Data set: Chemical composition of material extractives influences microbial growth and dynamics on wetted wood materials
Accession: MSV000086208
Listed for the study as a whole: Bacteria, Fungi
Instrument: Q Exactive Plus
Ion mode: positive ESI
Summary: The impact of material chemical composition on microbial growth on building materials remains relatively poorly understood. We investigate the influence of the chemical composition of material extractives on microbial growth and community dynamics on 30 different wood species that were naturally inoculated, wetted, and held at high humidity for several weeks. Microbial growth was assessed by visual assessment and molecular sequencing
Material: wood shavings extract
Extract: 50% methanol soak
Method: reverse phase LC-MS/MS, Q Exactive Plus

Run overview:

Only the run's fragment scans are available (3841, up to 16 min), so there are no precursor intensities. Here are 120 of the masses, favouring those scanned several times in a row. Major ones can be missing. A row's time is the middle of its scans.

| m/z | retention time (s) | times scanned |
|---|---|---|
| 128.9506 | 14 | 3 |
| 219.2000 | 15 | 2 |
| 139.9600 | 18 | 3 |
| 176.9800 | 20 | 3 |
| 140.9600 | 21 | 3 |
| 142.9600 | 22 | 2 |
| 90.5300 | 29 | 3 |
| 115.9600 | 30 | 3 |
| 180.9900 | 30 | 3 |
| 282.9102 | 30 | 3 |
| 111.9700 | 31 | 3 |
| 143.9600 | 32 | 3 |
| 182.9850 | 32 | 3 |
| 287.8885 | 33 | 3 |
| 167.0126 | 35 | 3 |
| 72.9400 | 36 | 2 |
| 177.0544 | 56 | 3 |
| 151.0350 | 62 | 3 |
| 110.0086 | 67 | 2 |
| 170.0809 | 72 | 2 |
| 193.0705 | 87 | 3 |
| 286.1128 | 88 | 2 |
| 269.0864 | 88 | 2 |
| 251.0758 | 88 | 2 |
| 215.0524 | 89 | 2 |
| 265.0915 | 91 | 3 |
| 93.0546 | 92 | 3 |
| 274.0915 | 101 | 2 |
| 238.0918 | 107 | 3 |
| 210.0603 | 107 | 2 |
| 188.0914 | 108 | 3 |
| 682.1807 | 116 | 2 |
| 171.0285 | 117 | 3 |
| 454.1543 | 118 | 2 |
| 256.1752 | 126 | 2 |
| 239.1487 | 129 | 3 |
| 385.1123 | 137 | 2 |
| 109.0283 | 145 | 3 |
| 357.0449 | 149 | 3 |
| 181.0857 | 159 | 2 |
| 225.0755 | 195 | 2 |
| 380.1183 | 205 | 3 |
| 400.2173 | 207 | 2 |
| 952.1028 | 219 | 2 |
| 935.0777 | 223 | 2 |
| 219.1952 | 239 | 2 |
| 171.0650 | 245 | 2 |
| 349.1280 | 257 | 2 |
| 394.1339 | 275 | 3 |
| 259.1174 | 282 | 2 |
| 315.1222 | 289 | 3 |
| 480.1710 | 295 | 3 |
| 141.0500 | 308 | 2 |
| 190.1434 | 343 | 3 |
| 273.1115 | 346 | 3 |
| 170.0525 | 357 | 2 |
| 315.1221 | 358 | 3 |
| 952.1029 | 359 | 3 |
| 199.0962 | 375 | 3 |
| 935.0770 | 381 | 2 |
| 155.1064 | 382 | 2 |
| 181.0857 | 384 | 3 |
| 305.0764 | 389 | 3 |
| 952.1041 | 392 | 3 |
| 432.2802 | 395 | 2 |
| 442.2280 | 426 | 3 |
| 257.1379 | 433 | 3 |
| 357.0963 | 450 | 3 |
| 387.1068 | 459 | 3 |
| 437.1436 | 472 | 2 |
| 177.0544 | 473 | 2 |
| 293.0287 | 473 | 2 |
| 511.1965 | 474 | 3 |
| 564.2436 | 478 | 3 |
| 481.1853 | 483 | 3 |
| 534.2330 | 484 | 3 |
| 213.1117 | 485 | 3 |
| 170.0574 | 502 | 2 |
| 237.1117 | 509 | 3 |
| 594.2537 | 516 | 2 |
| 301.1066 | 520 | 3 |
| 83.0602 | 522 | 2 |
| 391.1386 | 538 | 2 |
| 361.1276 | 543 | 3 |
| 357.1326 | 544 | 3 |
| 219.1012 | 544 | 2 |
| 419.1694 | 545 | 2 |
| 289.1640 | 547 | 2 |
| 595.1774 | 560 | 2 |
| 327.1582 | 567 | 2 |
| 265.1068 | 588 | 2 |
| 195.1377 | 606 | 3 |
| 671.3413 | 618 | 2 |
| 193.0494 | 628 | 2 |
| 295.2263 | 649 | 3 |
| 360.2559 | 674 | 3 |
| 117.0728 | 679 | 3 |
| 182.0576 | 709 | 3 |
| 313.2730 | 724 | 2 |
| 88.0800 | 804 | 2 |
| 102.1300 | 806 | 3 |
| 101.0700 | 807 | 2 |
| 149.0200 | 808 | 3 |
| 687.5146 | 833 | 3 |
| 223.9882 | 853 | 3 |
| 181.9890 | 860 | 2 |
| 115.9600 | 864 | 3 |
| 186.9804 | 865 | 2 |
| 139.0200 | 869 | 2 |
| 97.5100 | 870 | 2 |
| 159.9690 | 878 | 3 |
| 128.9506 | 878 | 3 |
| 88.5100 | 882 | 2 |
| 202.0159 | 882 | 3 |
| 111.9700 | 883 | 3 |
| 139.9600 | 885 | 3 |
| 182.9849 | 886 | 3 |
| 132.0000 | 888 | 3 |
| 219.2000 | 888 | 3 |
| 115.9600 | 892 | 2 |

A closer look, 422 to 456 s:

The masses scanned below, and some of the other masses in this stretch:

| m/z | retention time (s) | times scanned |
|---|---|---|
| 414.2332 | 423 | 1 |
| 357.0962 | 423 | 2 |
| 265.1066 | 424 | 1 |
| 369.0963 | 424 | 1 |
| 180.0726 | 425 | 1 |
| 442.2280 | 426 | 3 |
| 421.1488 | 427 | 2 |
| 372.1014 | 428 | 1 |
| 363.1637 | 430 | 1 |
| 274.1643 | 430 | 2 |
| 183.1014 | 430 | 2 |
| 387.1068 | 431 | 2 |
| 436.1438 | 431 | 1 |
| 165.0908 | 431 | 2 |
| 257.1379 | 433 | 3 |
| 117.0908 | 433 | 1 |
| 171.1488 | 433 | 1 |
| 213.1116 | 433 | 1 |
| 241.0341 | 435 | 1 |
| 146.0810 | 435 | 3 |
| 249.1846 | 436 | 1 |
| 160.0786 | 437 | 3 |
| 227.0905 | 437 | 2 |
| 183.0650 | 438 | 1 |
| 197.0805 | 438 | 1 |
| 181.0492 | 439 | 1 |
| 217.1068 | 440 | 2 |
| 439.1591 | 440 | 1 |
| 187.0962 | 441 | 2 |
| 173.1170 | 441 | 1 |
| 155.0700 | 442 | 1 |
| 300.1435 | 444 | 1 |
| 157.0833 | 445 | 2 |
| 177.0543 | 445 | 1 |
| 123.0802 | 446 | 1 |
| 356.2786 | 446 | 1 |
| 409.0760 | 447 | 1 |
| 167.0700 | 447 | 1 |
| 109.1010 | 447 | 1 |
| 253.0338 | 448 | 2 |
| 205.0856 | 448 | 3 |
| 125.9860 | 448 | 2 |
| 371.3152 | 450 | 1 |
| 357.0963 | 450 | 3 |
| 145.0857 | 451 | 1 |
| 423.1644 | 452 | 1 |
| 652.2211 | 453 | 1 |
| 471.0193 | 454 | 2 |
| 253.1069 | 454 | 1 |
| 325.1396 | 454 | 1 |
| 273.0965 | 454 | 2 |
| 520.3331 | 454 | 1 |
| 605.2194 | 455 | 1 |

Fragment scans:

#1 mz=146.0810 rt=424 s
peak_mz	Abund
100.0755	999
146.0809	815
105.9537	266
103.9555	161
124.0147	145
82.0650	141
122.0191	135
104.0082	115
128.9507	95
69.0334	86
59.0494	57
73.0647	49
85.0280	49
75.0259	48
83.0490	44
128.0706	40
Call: C6H12NO3+; most likely C6H11NO3 as [M+H]+. No structure assigned. Likely class: Carboxylic acids and derivatives.
Fragment ions:
- 59.0494 C3H7O+ (loss of C3H5NO2)
- 69.0334 C4H5O+ (loss of C2H7NO2)
- 73.0647 C4H9O+ (loss of C2H3NO2)
- 82.0650 C5H8N+ (loss of CH2O2 + H2O)
- 83.0490 C5H7O+ (loss of CH5NO2)
- 85.0280 C4H5O2+ (loss of C2H7NO)
- 100.0755 C5H10NO+ (loss of CH2O2)
- 128.0706 C6H10NO2+ (loss of H2O)
- 146.0809 precursor
Candidates for C6H11NO3 [M+H]+, with the chance of each:
- CN1CC(O)CC1C(=O)O (0.05)
- O=C(O)C1CCC(O)CN1 (0.05)
- O=C(O)C1CC(O)CCN1 (0.03)
- not listed (0.87)

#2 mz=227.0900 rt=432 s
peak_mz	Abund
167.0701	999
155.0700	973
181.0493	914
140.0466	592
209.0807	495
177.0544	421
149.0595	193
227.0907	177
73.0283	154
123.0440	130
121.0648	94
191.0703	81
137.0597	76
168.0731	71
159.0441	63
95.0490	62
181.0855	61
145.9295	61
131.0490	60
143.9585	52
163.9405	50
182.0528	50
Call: Tentatively COc1cc(C(=O)CCO)cc(OC)c1O or a related isomer (C11H14O5, [M+H]+). Likely class: Organooxygen compounds.
Fragment ions:
- 73.0283 C3H5O2+
- 95.0490 C6H7O+
- 121.0648 C8H9O+
- 123.0440 C7H7O2+
- 131.0490 C9H7O+
- 137.0597 C8H9O2+ (loss of C3H6O3)
- 140.0466 C7H8O3+•
- 149.0595 C9H9O2+ (loss of C2H6O3)
- 155.0700 C8H11O3+ (loss of C3H4O2)
- 159.0441 C10H7O2+
- 167.0701 C9H11O3+ (loss of C2H4O2)
- 177.0544 C10H9O3+
- 181.0493 C9H9O4+ (loss of C2H6O)
- 181.0855 C10H13O3+ (loss of CH2O2)
- 191.0703 C11H11O3+ (loss of 2 H2O)
- 209.0807 C11H13O4+ (loss of H2O)
- 227.0907 precursor
Candidates for C11H14O5 [M+H]+, with the chance of each:
- COc1cc(C(=O)CCO)cc(OC)c1O (0.10)
- not listed (0.90)

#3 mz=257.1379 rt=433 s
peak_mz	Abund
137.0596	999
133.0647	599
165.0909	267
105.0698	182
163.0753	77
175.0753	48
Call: Tentatively 2-[4-(3-Hydroxypropyl)-2-methoxyphenoxy]-1,3-propanediol, COc1cc(CCCO)ccc1OC(CO)CO (C13H20O5, [M+H]+). Likely class: Phenol ethers.
Fragment ions:
- 105.0698 C8H9+
- 133.0647 C9H9O+
- 137.0596 C8H9O2+
- 163.0753 C10H11O2+
- 165.0909 C10H13O2+ (loss of C3H8O3)
- 175.0753 C11H11O2+
Candidates for C13H20O5 [M+H]+, with the chance of each:
- 2-[4-(3-Hydroxypropyl)-2-methoxyphenoxy]-1,3-propanediol, COc1cc(CCCO)ccc1OC(CO)CO (0.65)
- not listed (0.35)

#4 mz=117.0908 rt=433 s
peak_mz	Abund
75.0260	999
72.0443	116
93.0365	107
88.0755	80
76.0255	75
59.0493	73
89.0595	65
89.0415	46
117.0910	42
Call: Composition C6H13O2+; not identified further. A better scan would help confirm this. Some main peaks are unassigned, so the spectrum may be mixed.

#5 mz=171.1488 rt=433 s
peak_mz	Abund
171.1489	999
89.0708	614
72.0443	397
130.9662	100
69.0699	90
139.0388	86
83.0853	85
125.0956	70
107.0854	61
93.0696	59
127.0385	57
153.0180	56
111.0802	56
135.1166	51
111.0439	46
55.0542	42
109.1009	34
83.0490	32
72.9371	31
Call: Tentatively 3-Cyclohexyl-1,1-dimethylurea, CN(C)C(=O)NC1CCCCC1 or a related isomer (C9H18N2O, [M+H]+).
Fragment ions:
- 55.0542 C4H7+
- 69.0699 C5H9+
- 72.0443 C3H6NO+ (loss of C6H13N)
- 83.0490 C5H7O+ (loss of C4H12N2)
- 83.0853 C6H11+ (loss of C3H8N2O)
- 89.0708 C3H9N2O+ (loss of C6H10)
- 93.0696 C7H9+
- 107.0854 C8H11+
- 109.1009 C8H13+ (loss of CH6N2O)
- 111.0802 C7H11O+ (loss of C2H8N2)
- 125.0956 C8H13O+ (loss of CH6N2)
- 171.1489 precursor
Candidates for C9H18N2O [M+H]+, with the chance of each:
- 3-Cyclohexyl-1,1-dimethylurea, CN(C)C(=O)NC1CCCCC1 (0.29)
- not listed (0.71)

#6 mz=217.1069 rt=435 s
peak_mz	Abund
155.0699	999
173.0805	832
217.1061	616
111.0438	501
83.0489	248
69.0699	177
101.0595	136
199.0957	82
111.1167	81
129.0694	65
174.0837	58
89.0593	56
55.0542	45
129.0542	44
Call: Tentatively Lactone G (AA-DEG), O=C1CCCCC(=O)OCCOCCO1 (C10H16O5, [M+H]+).
Fragment ions:
- 55.0542 C4H7+
- 69.0699 C5H9+
- 83.0489 C5H7O+
- 89.0593 C4H9O2+
- 101.0595 C5H9O2+
- 111.0438 C6H7O2+
- 111.1167 C8H15+
- 129.0542 C6H9O3+ (loss of C4H8O2)
- 155.0699 C8H11O3+ (loss of C2H6O2)
- 173.0805 C8H13O4+ (loss of C2H4O)
- 199.0957 C10H15O4+ (loss of H2O)
- 217.1061 precursor
Candidates for C10H16O5 [M+H]+, with the chance of each:
- Lactone G (AA-DEG), O=C1CCCCC(=O)OCCOCCO1 (0.61)
- not listed (0.39)

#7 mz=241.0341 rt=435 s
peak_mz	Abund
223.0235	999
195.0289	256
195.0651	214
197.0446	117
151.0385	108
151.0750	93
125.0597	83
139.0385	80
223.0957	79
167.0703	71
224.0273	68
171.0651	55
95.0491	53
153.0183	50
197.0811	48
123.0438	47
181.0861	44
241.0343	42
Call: C10H9O7+; most likely C10H8O7 as [M+H]+. No structure assigned.
Fragment ions:
- 95.0491 C6H7O+
- 123.0438 C7H7O2+
- 125.0597 C7H9O2+
- 139.0385 C7H7O3+
- 151.0385 C8H7O3+ (loss of C2H2O4)
- 153.0183 C7H5O4+ (loss of C3H4O3)
- 195.0289 C9H7O5+ (loss of CH2O2)
- 197.0446 C9H9O5+ (loss of CO2)
- 223.0235 C10H7O6+ (loss of H2O)
- 241.0343 precursor

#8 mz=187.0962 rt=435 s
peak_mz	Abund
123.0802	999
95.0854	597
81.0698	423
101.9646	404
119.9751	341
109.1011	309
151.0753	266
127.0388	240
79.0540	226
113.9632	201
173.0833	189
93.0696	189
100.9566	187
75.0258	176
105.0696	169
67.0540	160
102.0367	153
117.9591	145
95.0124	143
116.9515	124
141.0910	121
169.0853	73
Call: Composition C9H15O4+; not identified further.
Fragment ions:
- 67.0540 C5H7+
- 79.0540 C6H7+
- 81.0698 C6H9+
- 93.0696 C7H9+ (loss of C2H6O4)
- 95.0124 C5H3O2+
- 95.0854 C7H11+ (loss of C2H4O4)
- 105.0696 C8H9+
- 109.1011 C8H13+ (loss of CH2O4)
- 123.0802 C8H11O+ (loss of CH2O2 + H2O)
- 127.0388 C6H7O3+ (loss of C3H8O)
- 141.0910 C8H13O2+ (loss of CH2O2)
- 151.0753 C9H11O2+ (loss of 2 H2O)
- 169.0853 C9H13O3+ (loss of H2O)

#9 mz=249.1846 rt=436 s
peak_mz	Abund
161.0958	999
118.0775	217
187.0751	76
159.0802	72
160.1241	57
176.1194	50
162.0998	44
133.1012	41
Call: C16H25O2+; most likely C16H24O2 as [M+H]+. No structure assigned.
Fragment ions:
- 118.0775 C9H10+•
- 133.1012 C10H13+
- 161.0958 C11H13O+ (loss of C5H12O)

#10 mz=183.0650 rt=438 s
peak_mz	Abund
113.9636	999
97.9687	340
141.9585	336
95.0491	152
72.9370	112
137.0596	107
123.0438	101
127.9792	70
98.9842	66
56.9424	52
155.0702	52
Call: C9H11O4+; most likely C9H10O4 as [M+H]+. No structure assigned. Some main peaks are unassigned, so the spectrum may be mixed.

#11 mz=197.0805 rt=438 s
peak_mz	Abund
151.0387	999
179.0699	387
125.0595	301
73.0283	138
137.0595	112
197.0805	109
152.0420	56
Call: Tentatively beta-Hydroxypropiovanillone, COc1cc(C(=O)CCO)ccc1O (C10H12O4, [M+H]+). Likely class: Organooxygen compounds.
Fragment ions:
- 73.0283 C3H5O2+
- 125.0595 C7H9O2+ (loss of C3H4O2)
- 137.0595 C8H9O2+ (loss of C2H4O2)
- 151.0387 C8H7O3+ (loss of C2H6O)
- 179.0699 C10H11O3+ (loss of H2O)
- 197.0805 precursor
Candidates for C10H12O4 [M+H]+, with the chance of each:
- beta-Hydroxypropiovanillone, COc1cc(C(=O)CCO)ccc1O (0.57)
- 3-hydroxy-1-(3-hydroxy-4-methoxyphenyl)propan-1-one, COc1ccc(C(=O)CCO)cc1O (0.03)
- not listed (0.40)

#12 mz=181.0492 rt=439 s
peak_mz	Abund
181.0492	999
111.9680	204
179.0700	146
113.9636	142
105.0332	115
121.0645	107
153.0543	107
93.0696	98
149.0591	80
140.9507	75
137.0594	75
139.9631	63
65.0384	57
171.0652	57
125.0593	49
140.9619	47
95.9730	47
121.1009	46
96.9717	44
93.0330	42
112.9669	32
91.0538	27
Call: Composition C9H9O4+; not identified further. A better scan would help confirm this.

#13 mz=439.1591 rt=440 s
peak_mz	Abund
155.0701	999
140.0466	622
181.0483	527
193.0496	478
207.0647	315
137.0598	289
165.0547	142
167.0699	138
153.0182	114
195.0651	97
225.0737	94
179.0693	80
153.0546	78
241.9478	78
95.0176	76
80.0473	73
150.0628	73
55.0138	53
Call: C21H27O10+; most likely C21H26O10 as [M+H]+. No structure assigned.
Fragment ions:
- 137.0598 C8H9O2+
- 140.0466 C7H8O3+•
- 153.0182 C7H5O4+
- 153.0546 C8H9O3+
- 155.0701 C8H11O3+
- 165.0547 C9H9O3+
- 167.0699 C9H11O3+
- 179.0693 C10H11O3+
- 181.0483 C9H9O4+
- 193.0496 C10H9O4+
- 195.0651 C10H11O4+
- 207.0647 C11H11O4+

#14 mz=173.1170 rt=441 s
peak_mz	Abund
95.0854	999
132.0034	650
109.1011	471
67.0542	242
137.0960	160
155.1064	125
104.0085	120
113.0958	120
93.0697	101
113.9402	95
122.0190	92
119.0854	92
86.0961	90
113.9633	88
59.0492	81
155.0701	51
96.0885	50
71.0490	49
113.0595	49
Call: C9H17O3+; most likely C9H16O3 as [M+H]+. No structure assigned.
Fragment ions:
- 59.0492 C3H7O+
- 67.0542 C5H7+
- 71.0490 C4H7O+
- 93.0697 C7H9+
- 95.0854 C7H11+ (loss of C2H6O3)
- 109.1011 C8H13+ (loss of CH2O2 + H2O)
- 113.0595 C6H9O2+ (loss of C3H8O)
- 113.0958 C7H13O+ (loss of C2H4O2)
- 119.0854 C9H11+ (loss of 3 H2O)
- 137.0960 C9H13O+ (loss of 2 H2O)
- 155.1064 C9H15O2+ (loss of H2O)

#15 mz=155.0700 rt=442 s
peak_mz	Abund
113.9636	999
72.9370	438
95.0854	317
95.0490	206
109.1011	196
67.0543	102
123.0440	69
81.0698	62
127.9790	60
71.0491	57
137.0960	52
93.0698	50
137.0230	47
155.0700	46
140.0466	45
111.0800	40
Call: C8H11O3+; most likely C8H10O3 as [M+H]+. No structure assigned. Some main peaks are unassigned, so the spectrum may be mixed.

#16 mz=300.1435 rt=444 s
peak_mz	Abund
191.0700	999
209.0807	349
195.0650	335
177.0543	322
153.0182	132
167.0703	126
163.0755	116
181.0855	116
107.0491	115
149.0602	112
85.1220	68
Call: Composition C14H22NO6+; not identified further.
Fragment ions:
- 107.0491 C7H7O+
- 149.0602 C9H9O2+
- 153.0182 C7H5O4+
- 163.0755 C10H11O2+
- 167.0703 C9H11O3+
- 181.0855 C10H13O3+
- 191.0700 C11H11O3+
- 195.0650 C10H11O4+
- 209.0807 C11H13O4+ (loss of C3H9NO2)

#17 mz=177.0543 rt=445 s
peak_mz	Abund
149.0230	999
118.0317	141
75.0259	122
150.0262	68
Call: Tentatively Monoethyl phthalate, CCOC(=O)c1ccccc1C(=O)O (C10H10O4, [M+H-H2O]+).
Fragment ions:
- 149.0230 C8H5O3+ (loss of C2H4)
Candidates for C10H10O4 [M+H-H2O]+, with the chance of each:
- Monoethyl phthalate, CCOC(=O)c1ccccc1C(=O)O (0.61)
- not listed (0.39)

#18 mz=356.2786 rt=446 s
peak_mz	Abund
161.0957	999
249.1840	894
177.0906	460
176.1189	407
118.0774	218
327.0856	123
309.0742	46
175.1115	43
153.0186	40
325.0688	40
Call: Tentatively 1,4-bis(2-tert-butylperoxypropan-2-yl)benzene, CC(C)(C)OOC(C)(C)c1ccc(C(C)(C)OOC(C)(C)C)cc1 (C20H34O4, [M+NH4]+).
Fragment ions:
- 118.0774 C9H10+•
- 161.0957 C11H13O+
- 175.1115 C12H15O+
- 176.1189 C12H16O+•
- 177.0906 C11H13O2+
Candidates for C20H34O4 [M+NH4]+, with the chance of each:
- 1,4-bis(2-tert-butylperoxypropan-2-yl)benzene, CC(C)(C)OOC(C)(C)c1ccc(C(C)(C)OOC(C)(C)C)cc1 (0.56)
- not listed (0.44)

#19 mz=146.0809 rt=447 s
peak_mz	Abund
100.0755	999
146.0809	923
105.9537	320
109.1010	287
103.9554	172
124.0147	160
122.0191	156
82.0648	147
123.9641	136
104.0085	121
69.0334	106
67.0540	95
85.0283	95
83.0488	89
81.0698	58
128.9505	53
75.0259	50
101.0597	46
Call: C6H12NO3+; most likely C6H11NO3 as [M+H]+. No structure assigned.

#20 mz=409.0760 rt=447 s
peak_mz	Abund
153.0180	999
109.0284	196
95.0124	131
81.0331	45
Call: Level 4: C18H17O11+.
Fragment ions:
- 81.0331 C5H5O+
- 95.0124 C5H3O2+
- 109.0284 C6H5O2+
- 153.0180 C7H5O4+

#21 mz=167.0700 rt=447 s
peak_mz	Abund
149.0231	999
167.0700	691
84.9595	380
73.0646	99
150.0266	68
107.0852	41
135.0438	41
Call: C9H11O3+; most likely C9H10O3 as [M+H]+. No structure assigned. Some main peaks are unassigned, so the spectrum may be mixed.

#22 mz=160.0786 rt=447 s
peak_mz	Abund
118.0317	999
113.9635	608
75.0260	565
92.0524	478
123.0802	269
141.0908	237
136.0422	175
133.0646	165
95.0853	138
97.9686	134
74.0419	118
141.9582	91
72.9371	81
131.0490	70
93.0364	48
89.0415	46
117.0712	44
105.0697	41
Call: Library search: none. Formula: undetermined. Mass differences fit C3H6 to 118.0317. Small ions: 95.0853 C7H11+.

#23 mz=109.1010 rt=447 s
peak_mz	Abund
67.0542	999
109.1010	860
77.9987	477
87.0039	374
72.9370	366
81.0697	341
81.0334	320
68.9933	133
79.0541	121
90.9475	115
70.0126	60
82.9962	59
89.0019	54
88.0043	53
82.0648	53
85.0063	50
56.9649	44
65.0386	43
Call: Ion formula probably C8H13+.

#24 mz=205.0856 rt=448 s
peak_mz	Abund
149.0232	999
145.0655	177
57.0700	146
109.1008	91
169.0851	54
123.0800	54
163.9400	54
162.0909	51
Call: Tentatively Monobutyl phthalate, CCCCOC(=O)c1ccccc1C(=O)O (C12H14O4, [M+H-H2O]+).
Fragment ions:
- 57.0700 C4H9+
- 123.0800 C8H11O+ (loss of C4H2O2)
- 145.0655 C10H9O+ (loss of C2H4O2)
- 149.0232 C8H5O3+ (loss of C4H8)
Candidates for C12H14O4 [M+H-H2O]+, with the chance of each:
- Monobutyl phthalate, CCCCOC(=O)c1ccccc1C(=O)O (0.62)
- not listed (0.38)

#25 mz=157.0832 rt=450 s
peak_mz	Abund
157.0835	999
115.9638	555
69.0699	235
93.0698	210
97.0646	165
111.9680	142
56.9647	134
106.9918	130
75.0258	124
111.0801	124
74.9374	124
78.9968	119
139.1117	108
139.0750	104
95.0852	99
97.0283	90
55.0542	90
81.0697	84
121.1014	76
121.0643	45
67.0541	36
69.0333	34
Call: Composition C6H14NaO3+; not identified further. Another ion of the same compound would help confirm this. Some main peaks are unassigned, so the spectrum may be mixed.

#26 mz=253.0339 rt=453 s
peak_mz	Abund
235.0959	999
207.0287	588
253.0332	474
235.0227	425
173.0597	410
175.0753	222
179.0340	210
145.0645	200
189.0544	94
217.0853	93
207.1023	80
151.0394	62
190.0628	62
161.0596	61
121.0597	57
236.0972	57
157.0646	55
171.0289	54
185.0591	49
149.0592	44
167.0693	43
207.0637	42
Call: Composition C11H9O7+; not identified further.

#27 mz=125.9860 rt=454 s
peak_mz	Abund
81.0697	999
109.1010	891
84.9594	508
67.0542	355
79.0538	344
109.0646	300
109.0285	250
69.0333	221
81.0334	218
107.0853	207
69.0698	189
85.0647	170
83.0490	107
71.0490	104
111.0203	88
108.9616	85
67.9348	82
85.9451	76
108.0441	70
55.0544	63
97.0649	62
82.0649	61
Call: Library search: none. Formula: undetermined.

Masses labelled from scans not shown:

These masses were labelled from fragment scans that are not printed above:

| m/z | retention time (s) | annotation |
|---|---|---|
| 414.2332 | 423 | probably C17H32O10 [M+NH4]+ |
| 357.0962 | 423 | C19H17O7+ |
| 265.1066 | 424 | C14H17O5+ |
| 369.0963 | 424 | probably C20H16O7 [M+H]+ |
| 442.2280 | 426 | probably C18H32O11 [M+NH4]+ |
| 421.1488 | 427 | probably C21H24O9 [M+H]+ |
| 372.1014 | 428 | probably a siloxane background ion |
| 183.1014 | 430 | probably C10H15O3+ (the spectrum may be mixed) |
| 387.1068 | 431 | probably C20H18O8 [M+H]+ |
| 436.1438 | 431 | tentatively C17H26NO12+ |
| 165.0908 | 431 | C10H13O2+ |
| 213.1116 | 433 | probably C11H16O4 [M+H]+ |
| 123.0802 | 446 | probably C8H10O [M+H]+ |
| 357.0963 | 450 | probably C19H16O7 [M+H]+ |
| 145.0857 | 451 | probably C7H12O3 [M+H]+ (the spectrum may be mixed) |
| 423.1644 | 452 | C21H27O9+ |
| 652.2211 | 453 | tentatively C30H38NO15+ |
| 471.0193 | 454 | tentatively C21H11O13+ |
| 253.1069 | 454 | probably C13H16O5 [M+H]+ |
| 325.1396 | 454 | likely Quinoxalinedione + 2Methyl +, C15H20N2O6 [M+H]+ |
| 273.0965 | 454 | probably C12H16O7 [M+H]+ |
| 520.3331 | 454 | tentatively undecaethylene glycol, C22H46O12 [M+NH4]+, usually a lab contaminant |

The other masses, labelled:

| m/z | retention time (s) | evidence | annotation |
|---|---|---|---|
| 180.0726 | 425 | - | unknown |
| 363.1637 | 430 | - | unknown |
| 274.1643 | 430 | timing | probably [M+NH4]+ of the molecule that gives 257.1379 (C13H20O5) |
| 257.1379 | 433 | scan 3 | tentatively 2-[4-(3-Hydroxypropyl)-2-methoxyphenoxy]-1,3-propanediol, C13H20O5 [M+H]+ |
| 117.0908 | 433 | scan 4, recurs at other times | probably C6H13O2+ (the spectrum may be mixed) (perhaps background, or a peak's tail) |
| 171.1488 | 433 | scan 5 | tentatively 3-Cyclohexyl-1,1-dimethylurea or an isomer, C9H18N2O [M+H]+ |
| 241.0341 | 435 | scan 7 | probably C10H8O7 [M+H]+ |
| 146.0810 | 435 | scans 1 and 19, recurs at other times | probably C6H11NO3 [M+H]+ (perhaps background, or a peak's tail) |
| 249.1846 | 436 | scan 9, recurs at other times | probably C16H24O2 [M+H]+ (perhaps background, or a peak's tail) |
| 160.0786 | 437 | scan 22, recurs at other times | unknown (perhaps background, or a peak's tail) |
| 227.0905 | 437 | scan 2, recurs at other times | tentatively COc1cc(C(=O)CCO)cc(OC)c1O or an isomer, C11H14O5 [M+H]+ (perhaps background, or a peak's tail) |
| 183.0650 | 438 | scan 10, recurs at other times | probably C9H10O4 [M+H]+ (the spectrum may be mixed) (perhaps background, or a peak's tail) |
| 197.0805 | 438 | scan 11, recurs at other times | tentatively beta-Hydroxypropiovanillone, C10H12O4 [M+H]+ (perhaps background, or a peak's tail) |
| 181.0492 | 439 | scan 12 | probably C9H9O4+ |
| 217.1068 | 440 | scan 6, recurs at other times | tentatively Lactone G (AA-DEG), C10H16O5 [M+H]+, usually a lab contaminant (perhaps background, or a peak's tail) |
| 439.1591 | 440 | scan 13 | probably C21H26O10 [M+H]+ |
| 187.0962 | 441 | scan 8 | C9H15O4+ |
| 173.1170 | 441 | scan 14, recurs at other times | probably C9H16O3 [M+H]+ (perhaps background, or a peak's tail) |
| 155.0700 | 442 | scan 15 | probably C8H10O3 [M+H]+ (the spectrum may be mixed) |
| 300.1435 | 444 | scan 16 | C14H22NO6+ |
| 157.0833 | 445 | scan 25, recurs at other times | probably C6H14NaO3+ (the spectrum may be mixed) (perhaps background, or a peak's tail) |
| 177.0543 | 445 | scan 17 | tentatively Monoethyl phthalate, C10H10O4 [M+H-H2O]+, usually a lab contaminant |
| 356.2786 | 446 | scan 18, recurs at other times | tentatively 1,4-bis(2-tert-butylperoxypropan-2-yl)benzene, C20H34O4 [M+NH4]+, usually a lab contaminant (perhaps background, or a peak's tail) |
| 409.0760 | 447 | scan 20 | C18H17O11+ |
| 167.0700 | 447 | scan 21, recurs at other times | probably C9H10O3 [M+H]+ (the spectrum may be mixed) (perhaps background, or a peak's tail) |
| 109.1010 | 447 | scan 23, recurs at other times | tentatively C8H13+ (perhaps background, or a peak's tail) |
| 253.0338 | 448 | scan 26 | probably C11H9O7+ |
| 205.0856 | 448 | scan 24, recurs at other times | tentatively Monobutyl phthalate, C12H14O4 [M+H-H2O]+, usually a lab contaminant (perhaps background, or a peak's tail) |
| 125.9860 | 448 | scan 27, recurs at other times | unknown (perhaps background, or a peak's tail) |
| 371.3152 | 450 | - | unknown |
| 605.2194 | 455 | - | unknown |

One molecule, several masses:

- At 433 s, 2 masses probably come from one molecule, tentatively 2-[4-(3-Hydroxypropyl)-2-methoxyphenoxy]-1,3-propanediol (C13H20O5): 257.1379 [M+H]+ and 274.1643 [M+NH4]+.